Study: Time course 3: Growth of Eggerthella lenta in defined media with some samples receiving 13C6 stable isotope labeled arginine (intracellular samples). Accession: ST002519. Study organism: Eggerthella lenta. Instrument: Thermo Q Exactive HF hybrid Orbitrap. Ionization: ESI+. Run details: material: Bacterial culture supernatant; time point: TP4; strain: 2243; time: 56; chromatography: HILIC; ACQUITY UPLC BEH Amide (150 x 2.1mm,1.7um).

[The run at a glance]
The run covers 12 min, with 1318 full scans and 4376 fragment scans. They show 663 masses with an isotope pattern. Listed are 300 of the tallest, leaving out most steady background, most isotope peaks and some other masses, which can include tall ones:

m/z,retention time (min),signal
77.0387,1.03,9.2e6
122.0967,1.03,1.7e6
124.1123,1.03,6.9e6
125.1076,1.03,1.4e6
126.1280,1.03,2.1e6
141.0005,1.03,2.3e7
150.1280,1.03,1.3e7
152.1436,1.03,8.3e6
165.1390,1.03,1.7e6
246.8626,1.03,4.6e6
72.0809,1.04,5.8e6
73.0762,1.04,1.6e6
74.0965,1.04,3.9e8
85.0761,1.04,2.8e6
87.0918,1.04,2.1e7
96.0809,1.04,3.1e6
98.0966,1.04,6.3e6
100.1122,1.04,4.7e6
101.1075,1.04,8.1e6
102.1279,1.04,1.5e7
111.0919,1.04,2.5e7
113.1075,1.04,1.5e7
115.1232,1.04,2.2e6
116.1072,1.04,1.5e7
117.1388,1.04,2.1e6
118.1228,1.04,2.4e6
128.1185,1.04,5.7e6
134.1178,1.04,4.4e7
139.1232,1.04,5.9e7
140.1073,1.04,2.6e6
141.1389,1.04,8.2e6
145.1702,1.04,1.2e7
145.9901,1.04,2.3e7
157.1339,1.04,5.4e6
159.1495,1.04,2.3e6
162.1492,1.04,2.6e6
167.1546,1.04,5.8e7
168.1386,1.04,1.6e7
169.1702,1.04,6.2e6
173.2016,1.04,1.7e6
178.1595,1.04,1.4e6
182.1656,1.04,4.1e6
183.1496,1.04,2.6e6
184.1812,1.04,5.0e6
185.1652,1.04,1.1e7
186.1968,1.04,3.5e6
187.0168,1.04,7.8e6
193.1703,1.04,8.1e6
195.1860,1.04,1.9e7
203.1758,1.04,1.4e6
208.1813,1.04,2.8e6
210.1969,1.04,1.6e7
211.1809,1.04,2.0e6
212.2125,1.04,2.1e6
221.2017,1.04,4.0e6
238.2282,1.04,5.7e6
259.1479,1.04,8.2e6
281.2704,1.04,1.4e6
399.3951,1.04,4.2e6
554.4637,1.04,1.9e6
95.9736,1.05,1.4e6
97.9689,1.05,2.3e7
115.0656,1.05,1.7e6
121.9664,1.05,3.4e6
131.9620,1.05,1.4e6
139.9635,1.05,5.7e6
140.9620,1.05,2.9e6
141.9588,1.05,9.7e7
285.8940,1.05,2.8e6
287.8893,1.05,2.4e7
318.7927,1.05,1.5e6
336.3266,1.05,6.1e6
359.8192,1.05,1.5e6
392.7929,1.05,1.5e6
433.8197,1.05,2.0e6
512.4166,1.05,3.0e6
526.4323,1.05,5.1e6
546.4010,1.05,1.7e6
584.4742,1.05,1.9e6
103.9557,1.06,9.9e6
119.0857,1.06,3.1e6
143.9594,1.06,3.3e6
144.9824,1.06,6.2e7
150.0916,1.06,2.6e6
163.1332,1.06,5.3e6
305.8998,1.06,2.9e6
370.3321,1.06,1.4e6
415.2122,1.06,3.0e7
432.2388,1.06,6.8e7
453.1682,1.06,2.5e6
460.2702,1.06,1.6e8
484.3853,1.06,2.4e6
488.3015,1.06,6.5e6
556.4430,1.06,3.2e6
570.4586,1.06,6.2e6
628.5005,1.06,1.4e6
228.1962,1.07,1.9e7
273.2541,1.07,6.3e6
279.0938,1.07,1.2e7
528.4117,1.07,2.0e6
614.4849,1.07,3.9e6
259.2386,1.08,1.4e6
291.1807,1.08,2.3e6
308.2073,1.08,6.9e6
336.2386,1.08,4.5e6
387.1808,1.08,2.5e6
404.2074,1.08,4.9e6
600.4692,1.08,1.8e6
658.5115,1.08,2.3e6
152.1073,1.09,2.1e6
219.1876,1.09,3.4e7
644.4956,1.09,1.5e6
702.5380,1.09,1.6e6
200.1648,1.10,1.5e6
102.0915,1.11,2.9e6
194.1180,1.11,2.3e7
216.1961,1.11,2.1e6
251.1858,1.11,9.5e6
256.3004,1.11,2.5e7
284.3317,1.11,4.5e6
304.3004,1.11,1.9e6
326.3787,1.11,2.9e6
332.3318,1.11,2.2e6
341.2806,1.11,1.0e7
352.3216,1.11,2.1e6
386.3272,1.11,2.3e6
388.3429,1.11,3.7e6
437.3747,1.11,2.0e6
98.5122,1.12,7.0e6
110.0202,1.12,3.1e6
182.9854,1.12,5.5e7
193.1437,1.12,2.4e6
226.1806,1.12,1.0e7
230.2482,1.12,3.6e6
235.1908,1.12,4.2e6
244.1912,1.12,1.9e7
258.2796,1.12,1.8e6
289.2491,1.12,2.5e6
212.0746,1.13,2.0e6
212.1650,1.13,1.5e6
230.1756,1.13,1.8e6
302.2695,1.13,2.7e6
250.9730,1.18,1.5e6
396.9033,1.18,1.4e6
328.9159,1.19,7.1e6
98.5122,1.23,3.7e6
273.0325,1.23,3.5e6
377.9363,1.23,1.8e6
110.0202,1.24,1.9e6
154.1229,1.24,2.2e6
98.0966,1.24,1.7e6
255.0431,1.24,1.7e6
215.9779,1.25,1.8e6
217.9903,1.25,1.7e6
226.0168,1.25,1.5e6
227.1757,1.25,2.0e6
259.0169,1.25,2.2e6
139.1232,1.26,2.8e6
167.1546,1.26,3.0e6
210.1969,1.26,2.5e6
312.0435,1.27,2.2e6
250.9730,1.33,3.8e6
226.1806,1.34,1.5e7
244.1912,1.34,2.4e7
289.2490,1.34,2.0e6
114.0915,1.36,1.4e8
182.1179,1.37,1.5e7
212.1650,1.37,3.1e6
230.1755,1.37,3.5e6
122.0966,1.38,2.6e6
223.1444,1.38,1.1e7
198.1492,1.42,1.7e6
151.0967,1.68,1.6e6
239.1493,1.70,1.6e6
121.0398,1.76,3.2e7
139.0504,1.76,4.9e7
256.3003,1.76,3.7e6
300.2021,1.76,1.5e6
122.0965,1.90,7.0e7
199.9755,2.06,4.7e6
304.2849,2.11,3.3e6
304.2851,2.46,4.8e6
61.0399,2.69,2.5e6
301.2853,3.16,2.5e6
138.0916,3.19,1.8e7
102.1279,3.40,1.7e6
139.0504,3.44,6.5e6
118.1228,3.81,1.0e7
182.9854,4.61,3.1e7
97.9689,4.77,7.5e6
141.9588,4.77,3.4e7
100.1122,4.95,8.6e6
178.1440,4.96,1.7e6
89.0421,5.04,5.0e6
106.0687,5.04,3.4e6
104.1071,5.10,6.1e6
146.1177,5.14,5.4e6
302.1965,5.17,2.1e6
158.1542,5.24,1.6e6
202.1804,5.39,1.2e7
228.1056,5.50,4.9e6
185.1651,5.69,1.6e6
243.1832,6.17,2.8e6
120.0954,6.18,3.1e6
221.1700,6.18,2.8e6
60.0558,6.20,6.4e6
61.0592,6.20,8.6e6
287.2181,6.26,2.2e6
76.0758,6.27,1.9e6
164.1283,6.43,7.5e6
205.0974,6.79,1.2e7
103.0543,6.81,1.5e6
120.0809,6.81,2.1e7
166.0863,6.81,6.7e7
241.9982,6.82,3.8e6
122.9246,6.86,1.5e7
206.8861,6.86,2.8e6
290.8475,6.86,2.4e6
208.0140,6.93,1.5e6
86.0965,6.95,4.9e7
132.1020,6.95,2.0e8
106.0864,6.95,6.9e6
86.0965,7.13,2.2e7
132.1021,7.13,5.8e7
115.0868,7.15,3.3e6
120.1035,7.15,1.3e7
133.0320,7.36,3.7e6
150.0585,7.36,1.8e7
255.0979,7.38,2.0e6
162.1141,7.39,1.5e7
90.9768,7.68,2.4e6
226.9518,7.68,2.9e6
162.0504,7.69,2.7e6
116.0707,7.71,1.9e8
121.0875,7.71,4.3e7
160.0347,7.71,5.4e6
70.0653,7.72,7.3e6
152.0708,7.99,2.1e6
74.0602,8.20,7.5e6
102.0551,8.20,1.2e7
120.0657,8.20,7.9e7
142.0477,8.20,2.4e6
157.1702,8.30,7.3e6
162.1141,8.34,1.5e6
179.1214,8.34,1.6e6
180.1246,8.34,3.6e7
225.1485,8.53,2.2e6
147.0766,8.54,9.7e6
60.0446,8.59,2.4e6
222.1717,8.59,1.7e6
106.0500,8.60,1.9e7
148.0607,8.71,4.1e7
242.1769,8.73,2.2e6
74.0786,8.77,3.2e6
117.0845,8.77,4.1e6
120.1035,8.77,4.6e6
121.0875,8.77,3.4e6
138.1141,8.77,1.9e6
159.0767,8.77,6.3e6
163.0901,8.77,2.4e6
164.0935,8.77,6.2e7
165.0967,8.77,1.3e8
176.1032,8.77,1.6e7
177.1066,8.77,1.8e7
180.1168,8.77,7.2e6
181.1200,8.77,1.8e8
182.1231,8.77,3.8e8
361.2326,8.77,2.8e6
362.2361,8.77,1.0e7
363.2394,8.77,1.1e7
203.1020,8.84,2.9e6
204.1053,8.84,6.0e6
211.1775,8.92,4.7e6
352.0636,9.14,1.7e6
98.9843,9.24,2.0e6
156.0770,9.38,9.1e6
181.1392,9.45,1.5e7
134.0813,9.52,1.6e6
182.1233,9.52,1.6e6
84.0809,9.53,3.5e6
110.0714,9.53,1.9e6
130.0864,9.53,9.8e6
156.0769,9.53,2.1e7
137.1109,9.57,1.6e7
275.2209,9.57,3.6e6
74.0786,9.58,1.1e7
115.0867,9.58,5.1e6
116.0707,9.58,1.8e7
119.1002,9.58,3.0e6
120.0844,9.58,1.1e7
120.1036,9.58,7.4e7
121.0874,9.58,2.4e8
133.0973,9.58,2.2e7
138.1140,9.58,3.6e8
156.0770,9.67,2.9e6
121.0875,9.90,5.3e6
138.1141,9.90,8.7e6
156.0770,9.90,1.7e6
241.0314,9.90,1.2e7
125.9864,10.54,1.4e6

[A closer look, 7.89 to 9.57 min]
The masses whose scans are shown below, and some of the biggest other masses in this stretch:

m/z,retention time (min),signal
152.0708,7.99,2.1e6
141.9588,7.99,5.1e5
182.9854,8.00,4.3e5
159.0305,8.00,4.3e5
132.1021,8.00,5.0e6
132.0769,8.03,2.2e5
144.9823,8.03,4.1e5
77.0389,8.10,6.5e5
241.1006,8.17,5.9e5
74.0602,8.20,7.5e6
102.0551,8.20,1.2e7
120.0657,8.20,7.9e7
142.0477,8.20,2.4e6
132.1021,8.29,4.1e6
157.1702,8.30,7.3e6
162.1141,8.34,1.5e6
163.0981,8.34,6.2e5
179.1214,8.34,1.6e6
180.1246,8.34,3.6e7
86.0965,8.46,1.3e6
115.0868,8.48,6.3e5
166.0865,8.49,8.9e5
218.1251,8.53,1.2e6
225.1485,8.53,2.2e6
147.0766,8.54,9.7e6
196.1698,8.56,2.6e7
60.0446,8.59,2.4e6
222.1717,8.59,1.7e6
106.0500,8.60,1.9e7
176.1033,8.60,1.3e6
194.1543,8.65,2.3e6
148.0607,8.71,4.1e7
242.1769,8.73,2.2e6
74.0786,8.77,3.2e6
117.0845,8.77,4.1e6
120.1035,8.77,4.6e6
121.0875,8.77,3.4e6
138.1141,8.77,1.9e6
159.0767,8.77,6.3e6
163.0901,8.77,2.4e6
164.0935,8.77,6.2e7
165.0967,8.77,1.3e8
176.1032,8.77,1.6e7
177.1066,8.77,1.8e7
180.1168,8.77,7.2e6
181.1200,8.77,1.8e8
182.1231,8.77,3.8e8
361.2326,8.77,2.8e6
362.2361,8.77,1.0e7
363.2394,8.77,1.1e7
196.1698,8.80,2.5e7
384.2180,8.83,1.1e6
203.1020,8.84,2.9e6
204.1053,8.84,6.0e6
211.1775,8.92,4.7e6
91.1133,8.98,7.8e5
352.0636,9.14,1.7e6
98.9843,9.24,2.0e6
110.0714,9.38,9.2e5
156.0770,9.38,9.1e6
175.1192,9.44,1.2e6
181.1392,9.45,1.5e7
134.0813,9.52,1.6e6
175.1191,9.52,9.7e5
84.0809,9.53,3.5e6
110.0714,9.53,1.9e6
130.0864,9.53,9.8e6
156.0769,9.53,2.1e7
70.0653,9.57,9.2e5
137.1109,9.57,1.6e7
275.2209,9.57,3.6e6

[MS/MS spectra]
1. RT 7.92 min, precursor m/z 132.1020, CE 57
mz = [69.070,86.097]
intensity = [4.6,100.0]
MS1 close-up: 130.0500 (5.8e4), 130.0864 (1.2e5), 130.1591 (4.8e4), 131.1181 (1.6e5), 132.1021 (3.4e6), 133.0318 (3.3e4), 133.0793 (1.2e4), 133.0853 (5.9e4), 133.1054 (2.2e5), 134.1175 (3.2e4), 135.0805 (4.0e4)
[M+H]+ of C6H13NO2; a weak lead is Isoleucine, CCC(C)C(N)C(=O)O or something close to it. Likely class: Carboxylic acids and derivatives.
Annotated peaks:
m/z 86.097 C5H12N+ loss of CH2O2
m/z 69.070 C5H9+ loss of CH5NO2

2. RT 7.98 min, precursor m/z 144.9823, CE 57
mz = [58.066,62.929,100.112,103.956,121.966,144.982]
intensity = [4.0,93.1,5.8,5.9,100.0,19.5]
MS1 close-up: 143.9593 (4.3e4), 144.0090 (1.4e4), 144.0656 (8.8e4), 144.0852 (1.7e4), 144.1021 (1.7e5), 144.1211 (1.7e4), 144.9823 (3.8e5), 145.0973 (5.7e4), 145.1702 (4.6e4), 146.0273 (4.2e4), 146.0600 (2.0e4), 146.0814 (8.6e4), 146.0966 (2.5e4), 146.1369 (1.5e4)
Likely inorganic or metal-containing ion.

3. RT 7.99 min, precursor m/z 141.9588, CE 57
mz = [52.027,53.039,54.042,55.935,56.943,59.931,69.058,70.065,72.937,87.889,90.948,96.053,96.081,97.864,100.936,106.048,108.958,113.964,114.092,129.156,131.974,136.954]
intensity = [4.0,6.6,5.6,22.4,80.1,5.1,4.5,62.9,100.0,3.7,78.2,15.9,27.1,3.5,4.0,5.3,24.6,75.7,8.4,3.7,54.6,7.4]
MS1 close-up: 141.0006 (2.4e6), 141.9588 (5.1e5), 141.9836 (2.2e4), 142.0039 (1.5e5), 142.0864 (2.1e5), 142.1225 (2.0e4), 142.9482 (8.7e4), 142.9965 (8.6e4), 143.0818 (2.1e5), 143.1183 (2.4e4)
Likely inorganic or metal-containing ion.

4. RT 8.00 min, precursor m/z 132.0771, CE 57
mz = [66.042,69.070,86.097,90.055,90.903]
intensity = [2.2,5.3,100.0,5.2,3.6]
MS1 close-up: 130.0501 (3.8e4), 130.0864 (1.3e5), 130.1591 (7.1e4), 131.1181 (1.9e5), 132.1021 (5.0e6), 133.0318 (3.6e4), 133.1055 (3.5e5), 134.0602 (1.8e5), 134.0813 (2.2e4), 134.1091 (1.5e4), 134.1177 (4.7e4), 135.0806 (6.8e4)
The ion is C4H10N3O2+. Some main peaks are unassigned, so the spectrum may be mixed. The spectrum may be mixed.

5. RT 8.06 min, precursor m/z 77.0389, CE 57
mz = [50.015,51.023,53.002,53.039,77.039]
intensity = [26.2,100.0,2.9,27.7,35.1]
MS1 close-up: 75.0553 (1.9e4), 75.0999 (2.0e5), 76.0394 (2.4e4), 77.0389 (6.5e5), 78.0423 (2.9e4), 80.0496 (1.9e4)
Best ion formula, uncertain: C6H5+. May be an in-source fragment.
Annotated peaks:
m/z 77.039 C6H5+ precursor
m/z 51.023 C4H3+ loss of C2H2
m/z 50.015 C4H2+•

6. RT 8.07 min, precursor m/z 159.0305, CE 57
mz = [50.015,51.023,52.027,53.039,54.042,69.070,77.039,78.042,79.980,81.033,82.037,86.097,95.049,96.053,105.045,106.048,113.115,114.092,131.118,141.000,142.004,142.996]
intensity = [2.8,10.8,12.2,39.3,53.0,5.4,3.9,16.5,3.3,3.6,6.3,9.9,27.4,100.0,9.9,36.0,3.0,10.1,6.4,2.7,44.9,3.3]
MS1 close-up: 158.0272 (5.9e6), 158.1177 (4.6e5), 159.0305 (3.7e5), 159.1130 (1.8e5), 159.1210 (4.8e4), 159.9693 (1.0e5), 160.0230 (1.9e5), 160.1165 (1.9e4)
The ion is C6H8NO2S+. What was isolated is the M+1 isotope of that ion.

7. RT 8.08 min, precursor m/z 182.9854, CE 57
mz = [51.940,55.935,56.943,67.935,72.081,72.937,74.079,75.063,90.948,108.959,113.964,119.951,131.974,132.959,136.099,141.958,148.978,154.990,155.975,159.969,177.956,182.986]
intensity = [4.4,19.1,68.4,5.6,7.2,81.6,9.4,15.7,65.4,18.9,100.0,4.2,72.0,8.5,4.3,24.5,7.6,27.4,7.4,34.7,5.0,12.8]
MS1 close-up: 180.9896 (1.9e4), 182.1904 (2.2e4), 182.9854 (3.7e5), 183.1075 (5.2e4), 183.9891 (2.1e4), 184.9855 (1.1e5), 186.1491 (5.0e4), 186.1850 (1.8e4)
Likely inorganic or metal-containing ion.

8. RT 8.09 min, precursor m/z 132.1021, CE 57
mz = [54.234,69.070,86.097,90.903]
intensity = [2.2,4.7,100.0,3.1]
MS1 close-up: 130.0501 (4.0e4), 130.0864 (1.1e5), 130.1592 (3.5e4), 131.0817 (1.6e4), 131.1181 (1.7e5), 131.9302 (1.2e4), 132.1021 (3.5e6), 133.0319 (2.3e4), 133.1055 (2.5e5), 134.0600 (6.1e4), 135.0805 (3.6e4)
Likely formula C6H13NO2 ([M+H]+, ion C6H14NO2+). Likely class: Carboxylic acids and derivatives.
Candidates for C6H13NO2 [M+H]+, with the chance of each:
Leucine, CC(C)CC(N)C(=O)O (0.34)
Isoleucine, CCC(C)C(N)C(=O)O (0.10)
Norleucine, CCCCC(N)C(=O)O (0.03)
none of these (0.53)
Annotated peaks:
m/z 86.097 C5H12N+ loss of CH2O2
m/z 69.070 C5H9+ loss of CH5NO2

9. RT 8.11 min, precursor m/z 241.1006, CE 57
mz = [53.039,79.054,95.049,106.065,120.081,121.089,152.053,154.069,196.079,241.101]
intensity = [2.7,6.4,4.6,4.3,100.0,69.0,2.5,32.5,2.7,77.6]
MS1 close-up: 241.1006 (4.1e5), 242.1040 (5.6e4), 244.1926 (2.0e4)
Likely formula C11H16N2O2S ([M+H]+, ion C11H17N2O2S+). Likely class: Carboxylic acids and derivatives.
Annotated peaks:
m/z 241.101 C11H17N2O2S+ precursor
m/z 154.069 C8H12NS+ loss of C3H5NO2
m/z 121.089 C8H11N+•
m/z 120.081 C8H10N+
m/z 106.065 C7H8N+
m/z 95.049 C6H7O+
m/z 79.054 C6H7+

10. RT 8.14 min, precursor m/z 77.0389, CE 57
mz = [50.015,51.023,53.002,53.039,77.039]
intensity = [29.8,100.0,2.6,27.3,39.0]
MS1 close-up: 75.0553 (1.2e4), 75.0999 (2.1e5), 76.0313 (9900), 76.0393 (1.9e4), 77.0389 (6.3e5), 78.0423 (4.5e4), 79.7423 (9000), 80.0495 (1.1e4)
The ion is C6H5+. May be an in-source fragment.
Annotated peaks:
m/z 77.039 C6H5+ precursor
m/z 51.023 C4H3+ loss of C2H2
m/z 50.015 C4H2+•

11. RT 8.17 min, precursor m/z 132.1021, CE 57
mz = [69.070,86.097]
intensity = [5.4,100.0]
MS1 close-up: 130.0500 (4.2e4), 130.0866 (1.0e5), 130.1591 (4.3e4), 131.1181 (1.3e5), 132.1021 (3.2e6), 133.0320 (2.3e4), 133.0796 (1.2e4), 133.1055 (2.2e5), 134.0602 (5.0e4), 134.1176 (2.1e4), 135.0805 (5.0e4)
Likely formula C6H13NO2 ([M+H]+, ion C6H14NO2+). Likely class: Carboxylic acids and derivatives.
Candidates for C6H13NO2 [M+H]+, with the chance of each:
Leucine, CC(C)CC(N)C(=O)O (0.34)
Isoleucine, CCC(C)C(N)C(=O)O (0.10)
Norleucine, CCCCC(N)C(=O)O (0.03)
none of these (0.53)
Annotated peaks:
m/z 86.097 C5H12N+ loss of CH2O2
m/z 69.070 C5H9+ loss of CH5NO2

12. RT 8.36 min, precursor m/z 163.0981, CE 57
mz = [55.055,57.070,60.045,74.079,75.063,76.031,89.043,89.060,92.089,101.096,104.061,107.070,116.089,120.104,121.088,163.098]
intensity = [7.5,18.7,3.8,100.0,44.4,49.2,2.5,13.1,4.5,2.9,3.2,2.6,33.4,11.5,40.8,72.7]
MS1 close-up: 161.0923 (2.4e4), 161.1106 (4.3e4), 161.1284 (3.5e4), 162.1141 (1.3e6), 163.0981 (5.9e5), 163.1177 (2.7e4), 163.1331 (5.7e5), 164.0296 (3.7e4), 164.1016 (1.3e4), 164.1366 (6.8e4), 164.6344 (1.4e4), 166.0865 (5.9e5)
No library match. No confident formula. Neutral losses: C2H2O to 121.088. By mass alone: 89.060 C4H9O2+, 57.070 C4H9+, 55.055 C4H7+. The spectrum may be mixed.

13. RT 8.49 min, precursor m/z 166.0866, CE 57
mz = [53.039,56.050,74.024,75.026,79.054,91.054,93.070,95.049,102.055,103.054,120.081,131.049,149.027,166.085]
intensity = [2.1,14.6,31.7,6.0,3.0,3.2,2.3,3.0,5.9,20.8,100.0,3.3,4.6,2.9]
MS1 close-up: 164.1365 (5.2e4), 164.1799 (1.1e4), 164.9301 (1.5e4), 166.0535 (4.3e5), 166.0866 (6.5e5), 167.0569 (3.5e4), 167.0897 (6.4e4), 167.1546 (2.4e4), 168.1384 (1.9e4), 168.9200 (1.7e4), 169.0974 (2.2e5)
The ion is C9H12NO2+. Likely class: Carboxylic acids and derivatives.
Annotated peaks:
m/z 166.085 C9H12NO2+ precursor
m/z 120.081 C8H10N+ loss of CH2O2
m/z 103.054 C8H7+ loss of CH5NO2
m/z 102.055 C4H8NO2+ loss of C5H4
m/z 74.024 C2H4NO2+ loss of C7H8
m/z 56.050 C3H6N+

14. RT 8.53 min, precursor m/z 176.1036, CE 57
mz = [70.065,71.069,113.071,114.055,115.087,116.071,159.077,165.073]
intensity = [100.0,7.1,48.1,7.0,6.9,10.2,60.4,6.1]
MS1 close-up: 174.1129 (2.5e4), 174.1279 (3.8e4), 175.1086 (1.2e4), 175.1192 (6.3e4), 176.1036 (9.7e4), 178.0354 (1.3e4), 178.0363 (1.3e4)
C6H13N3O3, seen as [M+H]+. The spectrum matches Citrulline, NC(=O)NCCCC(N)C(=O)O (MSI level 2). Compound class: Organic acids and derivatives > Carboxylic acids and derivatives.
Annotated peaks:
m/z 159.077 C6H11N2O3+ loss of NH3
m/z 116.071 C5H10NO2+ from *CCCC(N)C(=O)O
m/z 115.087 C5H11N2O+ loss of CH3NO2
m/z 114.055 C5H8NO2+ loss of CH6N2O
m/z 113.071 C5H9N2O+ loss of CH5NO2
m/z 70.065 C4H8N+

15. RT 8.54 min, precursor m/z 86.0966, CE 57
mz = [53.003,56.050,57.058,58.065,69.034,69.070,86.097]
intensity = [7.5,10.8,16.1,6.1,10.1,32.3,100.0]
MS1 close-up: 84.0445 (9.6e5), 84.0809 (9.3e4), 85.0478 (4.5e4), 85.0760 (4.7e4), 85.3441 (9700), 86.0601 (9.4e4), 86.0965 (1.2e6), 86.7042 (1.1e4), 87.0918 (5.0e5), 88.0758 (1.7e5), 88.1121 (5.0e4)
The ion is C5H12N+.
Annotated peaks:
m/z 86.097 C5H12N+ precursor
m/z 69.070 C5H9+ loss of NH3
m/z 58.065 C3H8N+ loss of C2H4
m/z 56.050 C3H6N+ loss of C2H6

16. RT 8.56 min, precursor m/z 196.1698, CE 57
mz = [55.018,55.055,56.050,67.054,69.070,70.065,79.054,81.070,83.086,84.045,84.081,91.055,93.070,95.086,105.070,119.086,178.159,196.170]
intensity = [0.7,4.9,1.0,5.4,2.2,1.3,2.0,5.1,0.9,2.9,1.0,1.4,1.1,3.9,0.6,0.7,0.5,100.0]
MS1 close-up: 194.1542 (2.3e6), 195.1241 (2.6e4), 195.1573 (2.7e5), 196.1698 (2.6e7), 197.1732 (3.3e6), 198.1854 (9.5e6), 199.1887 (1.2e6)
The ion is C12H22NO+.
Annotated peaks:
m/z 196.170 C12H22NO+ precursor
m/z 178.159 C12H20N+ loss of H2O
m/z 119.086 C9H11+
m/z 105.070 C8H9+
m/z 95.086 C7H11+
m/z 93.070 C7H9+
m/z 91.055 C7H7+
m/z 84.081 C5H10N+
m/z 84.045 C4H6NO+
m/z 83.086 C6H11+
m/z 81.070 C6H9+
m/z 79.054 C6H7+
m/z 70.065 C4H8N+
m/z 69.070 C5H9+
m/z 67.054 C5H7+
m/z 56.050 C3H6N+
m/z 55.055 C4H7+
m/z 55.018 C3H3O+

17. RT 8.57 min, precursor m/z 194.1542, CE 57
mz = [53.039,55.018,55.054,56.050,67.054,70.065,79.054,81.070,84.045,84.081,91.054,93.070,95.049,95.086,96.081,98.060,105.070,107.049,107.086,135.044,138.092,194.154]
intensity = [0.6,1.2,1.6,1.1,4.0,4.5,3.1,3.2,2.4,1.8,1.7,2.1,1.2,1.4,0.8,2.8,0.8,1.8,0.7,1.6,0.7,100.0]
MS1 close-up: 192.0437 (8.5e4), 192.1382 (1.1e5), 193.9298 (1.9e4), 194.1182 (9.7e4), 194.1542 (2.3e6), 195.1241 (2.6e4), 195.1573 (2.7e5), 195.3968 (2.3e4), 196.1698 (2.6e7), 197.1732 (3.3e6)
Likely formula C12H19NO ([M+H]+, ion C12H20NO+).
Candidates for C12H19NO [M+H]+, with the chance of each:
1-azatricyclo[7.3.1.05,13]tridecan-2-one, O=C1CCC2CCCC3CCCN1C32 (0.15)
4-methyl-9-azatricyclo[7.3.0.03,5]dodecan-8-one, CC1C2CCC(=O)N3CCCC3CC12 (0.06)
C=CCC1CCCC(=O)N2CCCC12 (0.05)
none of these (0.74)
Annotated peaks:
m/z 194.154 C12H20NO+ precursor
m/z 138.092 C8H12NO+ loss of C4H8
m/z 107.086 C8H11+ loss of C4H9NO
m/z 107.049 C7H7O+ loss of C5H13N
m/z 105.070 C8H9+ loss of C4H11NO
m/z 98.060 C5H8NO+ loss of C7H12
m/z 96.081 C6H10N+ loss of C6H10O
m/z 95.086 C7H11+ loss of C5H9NO
m/z 95.049 C6H7O+ loss of C6H13N
m/z 93.070 C7H9+
m/z 91.054 C7H7+
m/z 84.081 C5H10N+
m/z 84.045 C4H6NO+
m/z 81.070 C6H9+
m/z 79.054 C6H7+
m/z 70.065 C4H8N+
m/z 67.054 C5H7+
m/z 56.050 C3H6N+
m/z 55.054 C4H7+
m/z 55.018 C3H3O+
m/z 53.039 C4H5+

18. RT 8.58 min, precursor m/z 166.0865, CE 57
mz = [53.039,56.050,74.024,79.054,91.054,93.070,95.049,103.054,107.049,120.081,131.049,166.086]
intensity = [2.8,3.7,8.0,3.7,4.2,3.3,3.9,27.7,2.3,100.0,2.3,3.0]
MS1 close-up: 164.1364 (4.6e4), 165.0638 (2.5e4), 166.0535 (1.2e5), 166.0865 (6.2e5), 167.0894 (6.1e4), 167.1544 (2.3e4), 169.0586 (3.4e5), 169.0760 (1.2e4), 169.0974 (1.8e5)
Phenylalanine, C9H11NO2, [M+H]+, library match (level 2). SMILES NC(Cc1ccccc1)C(=O)O. Belongs to Organic acids and derivatives > Carboxylic acids and derivatives.
Annotated peaks:
m/z 166.086 C9H12NO2+ precursor
m/z 120.081 C8H10N+ loss of CH2O2
m/z 107.049 C7H7O+ loss of C2H5NO
m/z 103.054 C8H7+ loss of CH5NO2
m/z 95.049 C6H7O+ loss of C3H5NO
m/z 93.070 C7H9+ loss of C2H3NO2
m/z 91.054 C7H7+ loss of C2H5NO2
m/z 79.054 C6H7+ loss of C3H5NO2
m/z 53.039 C4H5+

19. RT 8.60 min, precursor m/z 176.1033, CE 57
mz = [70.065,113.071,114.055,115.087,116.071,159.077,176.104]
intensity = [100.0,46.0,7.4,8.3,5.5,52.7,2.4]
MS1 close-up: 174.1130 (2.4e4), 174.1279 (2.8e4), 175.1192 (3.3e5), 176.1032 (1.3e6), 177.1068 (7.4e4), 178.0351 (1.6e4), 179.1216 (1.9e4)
Putatively Citrulline (C6H13N3O3, [M+H]+): NC(=O)NCCCC(N)C(=O)O No standard was run, so an isomer is possible. Compound class: Organic acids and derivatives / Carboxylic acids and derivatives.
Annotated peaks:
m/z 176.104 C6H14N3O3+ precursor
m/z 159.077 C6H11N2O3+ loss of NH3
m/z 116.071 C5H10NO2+ from *CCCC(N)C(=O)O
m/z 115.087 C5H11N2O+ loss of CH3NO2
m/z 114.055 C5H8NO2+ loss of CH6N2O
m/z 113.071 C5H9N2O+ loss of CH5NO2
m/z 70.065 C4H8N+

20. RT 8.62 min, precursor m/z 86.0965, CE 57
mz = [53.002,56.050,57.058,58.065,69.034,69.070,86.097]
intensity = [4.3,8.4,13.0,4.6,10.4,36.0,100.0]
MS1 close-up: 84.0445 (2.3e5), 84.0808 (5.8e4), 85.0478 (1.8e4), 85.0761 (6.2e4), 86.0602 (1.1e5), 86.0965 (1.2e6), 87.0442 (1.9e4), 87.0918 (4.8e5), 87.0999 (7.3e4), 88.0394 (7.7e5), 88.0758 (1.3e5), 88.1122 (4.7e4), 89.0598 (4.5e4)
The ion is C5H12N+.
Annotated peaks:
m/z 86.097 C5H12N+ precursor
m/z 69.070 C5H9+ loss of NH3
m/z 58.065 C3H8N+ loss of C2H4
m/z 56.050 C3H6N+ loss of C2H6

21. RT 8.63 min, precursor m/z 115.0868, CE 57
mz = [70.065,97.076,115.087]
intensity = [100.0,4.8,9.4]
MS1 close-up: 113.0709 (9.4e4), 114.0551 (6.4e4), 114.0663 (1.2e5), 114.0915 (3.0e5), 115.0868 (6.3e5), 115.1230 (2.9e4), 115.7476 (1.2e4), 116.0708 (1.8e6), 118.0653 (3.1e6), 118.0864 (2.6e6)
The ion is C5H11N2O+. Likely class: Carboxylic acids and derivatives.
Candidates, with the chance of each:
3-aminopiperidin-2-one, NC1CCCNC1=O as [M+H]+ (0.34)
Ornithine, NCCCC(N)C(=O)O as [M+H-H2O]+ (0.28)
prolinamide, NC(=O)C1CCCN1 as [M+H]+ (0.07)
none of these (0.31)
Annotated peaks:
m/z 115.087 C5H11N2O+ precursor
m/z 97.076 C5H9N2+ loss of H2O
m/z 70.065 C4H8N+ loss of CH3NO

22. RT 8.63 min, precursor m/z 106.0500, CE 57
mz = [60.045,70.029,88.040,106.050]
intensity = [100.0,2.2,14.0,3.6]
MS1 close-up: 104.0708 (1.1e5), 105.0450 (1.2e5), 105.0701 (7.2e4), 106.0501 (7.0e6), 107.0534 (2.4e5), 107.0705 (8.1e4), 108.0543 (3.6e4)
The ion is C3H8NO3+. Likely class: Carboxylic acids and derivatives.
Annotated peaks:
m/z 106.050 C3H8NO3+ precursor
m/z 88.040 C3H6NO2+ loss of H2O
m/z 60.045 C2H6NO+ loss of CH2O2

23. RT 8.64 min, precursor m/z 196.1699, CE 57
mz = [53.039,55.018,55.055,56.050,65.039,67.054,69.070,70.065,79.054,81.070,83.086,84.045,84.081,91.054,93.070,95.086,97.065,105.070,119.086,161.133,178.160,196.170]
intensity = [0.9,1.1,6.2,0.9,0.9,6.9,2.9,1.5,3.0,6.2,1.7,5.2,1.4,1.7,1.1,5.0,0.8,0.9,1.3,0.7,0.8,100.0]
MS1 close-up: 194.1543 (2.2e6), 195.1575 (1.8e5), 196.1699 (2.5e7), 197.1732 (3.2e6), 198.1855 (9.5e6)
Likely formula C12H21NO ([M+H]+, ion C12H22NO+).
Candidates for C12H21NO [M+H]+, with the chance of each:
5-[(E)-oct-1-enyl]pyrrolidin-2-one, CCCCCCC=CC1CCC(=O)N1 (0.16)
none of these (0.84)
Annotated peaks:
m/z 196.170 C12H22NO+ precursor
m/z 178.160 C12H20N+ loss of H2O
m/z 161.133 C12H17+ loss of H2O + NH3
m/z 119.086 C9H11+
m/z 105.070 C8H9+
m/z 97.065 C6H9O+ loss of C6H13N
m/z 95.086 C7H11+
m/z 93.070 C7H9+
m/z 91.054 C7H7+
m/z 84.081 C5H10N+
m/z 84.045 C4H6NO+
m/z 83.086 C6H11+
m/z 81.070 C6H9+
m/z 79.054 C6H7+
m/z 70.065 C4H8N+
m/z 69.070 C5H9+
m/z 67.054 C5H7+
m/z 65.039 C5H5+
m/z 56.050 C3H6N+
m/z 55.055 C4H7+
m/z 55.018 C3H3O+
m/z 53.039 C4H5+

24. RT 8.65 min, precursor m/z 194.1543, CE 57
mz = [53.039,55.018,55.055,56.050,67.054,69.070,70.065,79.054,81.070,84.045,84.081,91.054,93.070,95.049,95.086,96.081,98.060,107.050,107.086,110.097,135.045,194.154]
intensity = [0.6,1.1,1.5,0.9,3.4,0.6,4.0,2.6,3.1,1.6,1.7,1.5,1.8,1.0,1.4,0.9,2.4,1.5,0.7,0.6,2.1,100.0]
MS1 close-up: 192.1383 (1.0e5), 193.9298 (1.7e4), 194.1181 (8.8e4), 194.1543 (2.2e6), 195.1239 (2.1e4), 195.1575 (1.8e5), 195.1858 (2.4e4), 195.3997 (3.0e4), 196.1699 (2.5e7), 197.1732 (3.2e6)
Likely formula C12H19NO ([M+H]+, ion C12H20NO+).
Candidates for C12H19NO [M+H]+, with the chance of each:
1-azatricyclo[7.3.1.05,13]tridecan-2-one, O=C1CCC2CCCC3CCCN1C32 (0.15)
4-methyl-9-azatricyclo[7.3.0.03,5]dodecan-8-one, CC1C2CCC(=O)N3CCCC3CC12 (0.06)
C=CCC1CCCC(=O)N2CCCC12 (0.05)
none of these (0.74)
Annotated peaks:
m/z 194.154 C12H20NO+ precursor
m/z 110.097 C7H12N+ loss of C5H8O
m/z 107.086 C8H11+ loss of C4H9NO
m/z 107.050 C7H7O+ loss of C5H13N
m/z 98.060 C5H8NO+ loss of C7H12
m/z 96.081 C6H10N+ loss of C6H10O
m/z 95.086 C7H11+ loss of C5H9NO
m/z 95.049 C6H7O+ loss of C6H13N
m/z 93.070 C7H9+
m/z 91.054 C7H7+
m/z 84.081 C5H10N+
m/z 84.045 C4H6NO+
m/z 81.070 C6H9+
m/z 79.054 C6H7+
m/z 70.065 C4H8N+
m/z 69.070 C5H9+
m/z 67.054 C5H7+
m/z 56.050 C3H6N+
m/z 55.055 C4H7+
m/z 55.018 C3H3O+
m/z 53.039 C4H5+

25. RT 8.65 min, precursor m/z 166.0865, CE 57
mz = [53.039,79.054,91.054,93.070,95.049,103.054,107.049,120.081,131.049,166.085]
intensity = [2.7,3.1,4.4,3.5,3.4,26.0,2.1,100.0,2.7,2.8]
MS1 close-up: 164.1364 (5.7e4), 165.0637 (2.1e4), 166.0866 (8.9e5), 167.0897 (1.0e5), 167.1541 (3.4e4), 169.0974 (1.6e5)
[M+H]+ of Phenylalanine (C9H11NO2); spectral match. NC(Cc1ccccc1)C(=O)O Isomers are not excluded. Belongs to Carboxylic acids and derivatives.
Annotated peaks:
m/z 166.085 C9H12NO2+ precursor
m/z 120.081 C8H10N+ loss of CH2O2
m/z 107.049 C7H7O+ loss of C2H5NO
m/z 103.054 C8H7+ loss of CH5NO2
m/z 95.049 C6H7O+ loss of C3H5NO
m/z 93.070 C7H9+ loss of C2H3NO2
m/z 91.054 C7H7+ loss of C2H5NO2
m/z 79.054 C6H7+ loss of C3H5NO2
m/z 53.039 C4H5+

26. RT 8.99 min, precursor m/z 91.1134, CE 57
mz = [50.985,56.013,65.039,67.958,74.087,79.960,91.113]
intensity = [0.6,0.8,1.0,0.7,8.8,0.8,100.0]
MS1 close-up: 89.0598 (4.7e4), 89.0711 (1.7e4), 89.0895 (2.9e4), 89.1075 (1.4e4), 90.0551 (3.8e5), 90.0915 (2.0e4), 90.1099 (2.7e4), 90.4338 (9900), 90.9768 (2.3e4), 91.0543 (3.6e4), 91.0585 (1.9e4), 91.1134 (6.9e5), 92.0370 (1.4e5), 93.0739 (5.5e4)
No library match. No confident formula. Neutral losses: NH3 to 74.087.

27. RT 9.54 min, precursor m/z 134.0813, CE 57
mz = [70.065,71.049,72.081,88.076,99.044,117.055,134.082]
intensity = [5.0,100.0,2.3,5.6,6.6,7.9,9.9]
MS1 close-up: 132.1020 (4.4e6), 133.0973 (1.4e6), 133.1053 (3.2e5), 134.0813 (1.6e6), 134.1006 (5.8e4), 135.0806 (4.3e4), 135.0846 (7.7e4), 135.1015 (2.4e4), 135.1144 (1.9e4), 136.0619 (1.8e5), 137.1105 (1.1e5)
The ion is C5H12NO3+. Likely class: Carboxylic acids and derivatives.
Annotated peaks:
m/z 134.082 C5H12NO3+ precursor
m/z 117.055 C5H9O3+ loss of NH3
m/z 99.044 C5H7O2+ loss of H2O + NH3
m/z 88.076 C4H10NO+ loss of CH2O2
m/z 71.049 C4H7O+ loss of CH5NO2
m/z 70.065 C4H8N+ loss of CH2O2 + H2O

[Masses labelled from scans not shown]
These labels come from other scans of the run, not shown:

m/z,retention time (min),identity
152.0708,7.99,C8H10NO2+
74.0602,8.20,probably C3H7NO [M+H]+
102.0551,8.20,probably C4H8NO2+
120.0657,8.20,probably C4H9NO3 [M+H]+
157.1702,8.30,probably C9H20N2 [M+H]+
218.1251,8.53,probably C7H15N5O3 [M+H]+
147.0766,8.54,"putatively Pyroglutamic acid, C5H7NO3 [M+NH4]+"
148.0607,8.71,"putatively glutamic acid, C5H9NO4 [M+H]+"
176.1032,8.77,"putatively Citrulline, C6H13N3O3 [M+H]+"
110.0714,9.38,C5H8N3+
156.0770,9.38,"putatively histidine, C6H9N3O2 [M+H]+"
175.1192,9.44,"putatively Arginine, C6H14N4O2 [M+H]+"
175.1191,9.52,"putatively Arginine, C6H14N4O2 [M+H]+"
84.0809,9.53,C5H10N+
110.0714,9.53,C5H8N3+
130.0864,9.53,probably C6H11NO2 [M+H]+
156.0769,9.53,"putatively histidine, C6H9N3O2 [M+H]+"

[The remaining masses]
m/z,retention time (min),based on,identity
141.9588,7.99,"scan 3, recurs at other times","probably an inorganic or metal-containing ion (perhaps background, or a peak's tail)"
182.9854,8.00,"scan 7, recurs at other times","probably an inorganic or metal-containing ion (perhaps background, or a peak's tail)"
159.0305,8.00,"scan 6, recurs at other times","perhaps an isotope peak of C6H8NO2S+ (perhaps background, or a peak's tail)"
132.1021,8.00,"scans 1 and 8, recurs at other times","tentatively Isoleucine or an isomer, C6H13NO2 [M+H]+ (perhaps background, or a peak's tail)"
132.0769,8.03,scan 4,probably C4H10N3O2+ (the spectrum may be mixed)
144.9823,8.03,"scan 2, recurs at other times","probably an inorganic or metal-containing ion (perhaps background, or a peak's tail)"
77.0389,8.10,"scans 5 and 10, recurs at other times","tentatively C6H5+ (perhaps background, or a peak's tail)"
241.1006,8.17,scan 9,probably C11H16N2O2S [M+H]+
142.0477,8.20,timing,probably [M+Na]+ of the molecule that gives 120.0657 (C4H9NO3)
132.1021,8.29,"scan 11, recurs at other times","probably C6H13NO2 [M+H]+ (perhaps background, or a peak's tail)"
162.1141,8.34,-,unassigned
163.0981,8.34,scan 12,unassigned
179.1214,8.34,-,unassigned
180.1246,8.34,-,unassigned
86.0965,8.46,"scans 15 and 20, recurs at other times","C5H12N+ (perhaps background, or a peak's tail)"
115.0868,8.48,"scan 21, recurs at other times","C5H11N2O+ (perhaps background, or a peak's tail)"
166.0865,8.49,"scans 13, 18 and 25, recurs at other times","putatively Phenylalanine, C9H11NO2 [M+H]+ (perhaps background, or a peak's tail)"
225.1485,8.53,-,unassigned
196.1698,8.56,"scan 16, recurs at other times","C12H22NO+ (perhaps background, or a peak's tail)"
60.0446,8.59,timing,probably an in-source fragment of the molecule that gives 106.0500 (C3H8NO3+)
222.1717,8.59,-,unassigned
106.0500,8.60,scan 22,C3H8NO3+
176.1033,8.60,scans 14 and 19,"putatively Citrulline, C6H13N3O3 [M+H]+"
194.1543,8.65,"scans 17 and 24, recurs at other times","probably C12H19NO [M+H]+ (perhaps background, or a peak's tail)"
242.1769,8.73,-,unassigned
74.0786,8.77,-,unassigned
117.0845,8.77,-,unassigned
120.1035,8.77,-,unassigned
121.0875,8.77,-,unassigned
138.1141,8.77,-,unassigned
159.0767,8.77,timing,probably [M+H-NH3]+ of the molecule that gives 176.1032 (putatively Citrulline)
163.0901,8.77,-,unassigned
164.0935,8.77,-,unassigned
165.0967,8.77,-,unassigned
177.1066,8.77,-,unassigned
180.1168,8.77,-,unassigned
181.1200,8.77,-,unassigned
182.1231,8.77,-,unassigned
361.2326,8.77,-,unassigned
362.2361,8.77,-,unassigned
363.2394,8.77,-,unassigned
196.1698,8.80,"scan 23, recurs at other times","probably C12H21NO [M+H]+ (perhaps background, or a peak's tail)"
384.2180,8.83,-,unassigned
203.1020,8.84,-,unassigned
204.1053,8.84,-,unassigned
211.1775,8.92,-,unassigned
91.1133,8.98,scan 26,unassigned
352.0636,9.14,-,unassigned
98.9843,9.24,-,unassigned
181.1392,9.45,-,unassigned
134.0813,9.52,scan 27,C5H12NO3+
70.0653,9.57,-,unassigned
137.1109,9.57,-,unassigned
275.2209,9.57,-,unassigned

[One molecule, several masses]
- At 8.20 min, 2 masses probably come from one molecule, C4H9NO3: 120.0657 [M+H]+ and 142.0477 [M+Na]+.
- At 8.77 min, 2 masses probably come from one molecule, putatively Citrulline (C6H13N3O3): 176.1032 [M+H]+ and 159.0767 [M+H-NH3]+.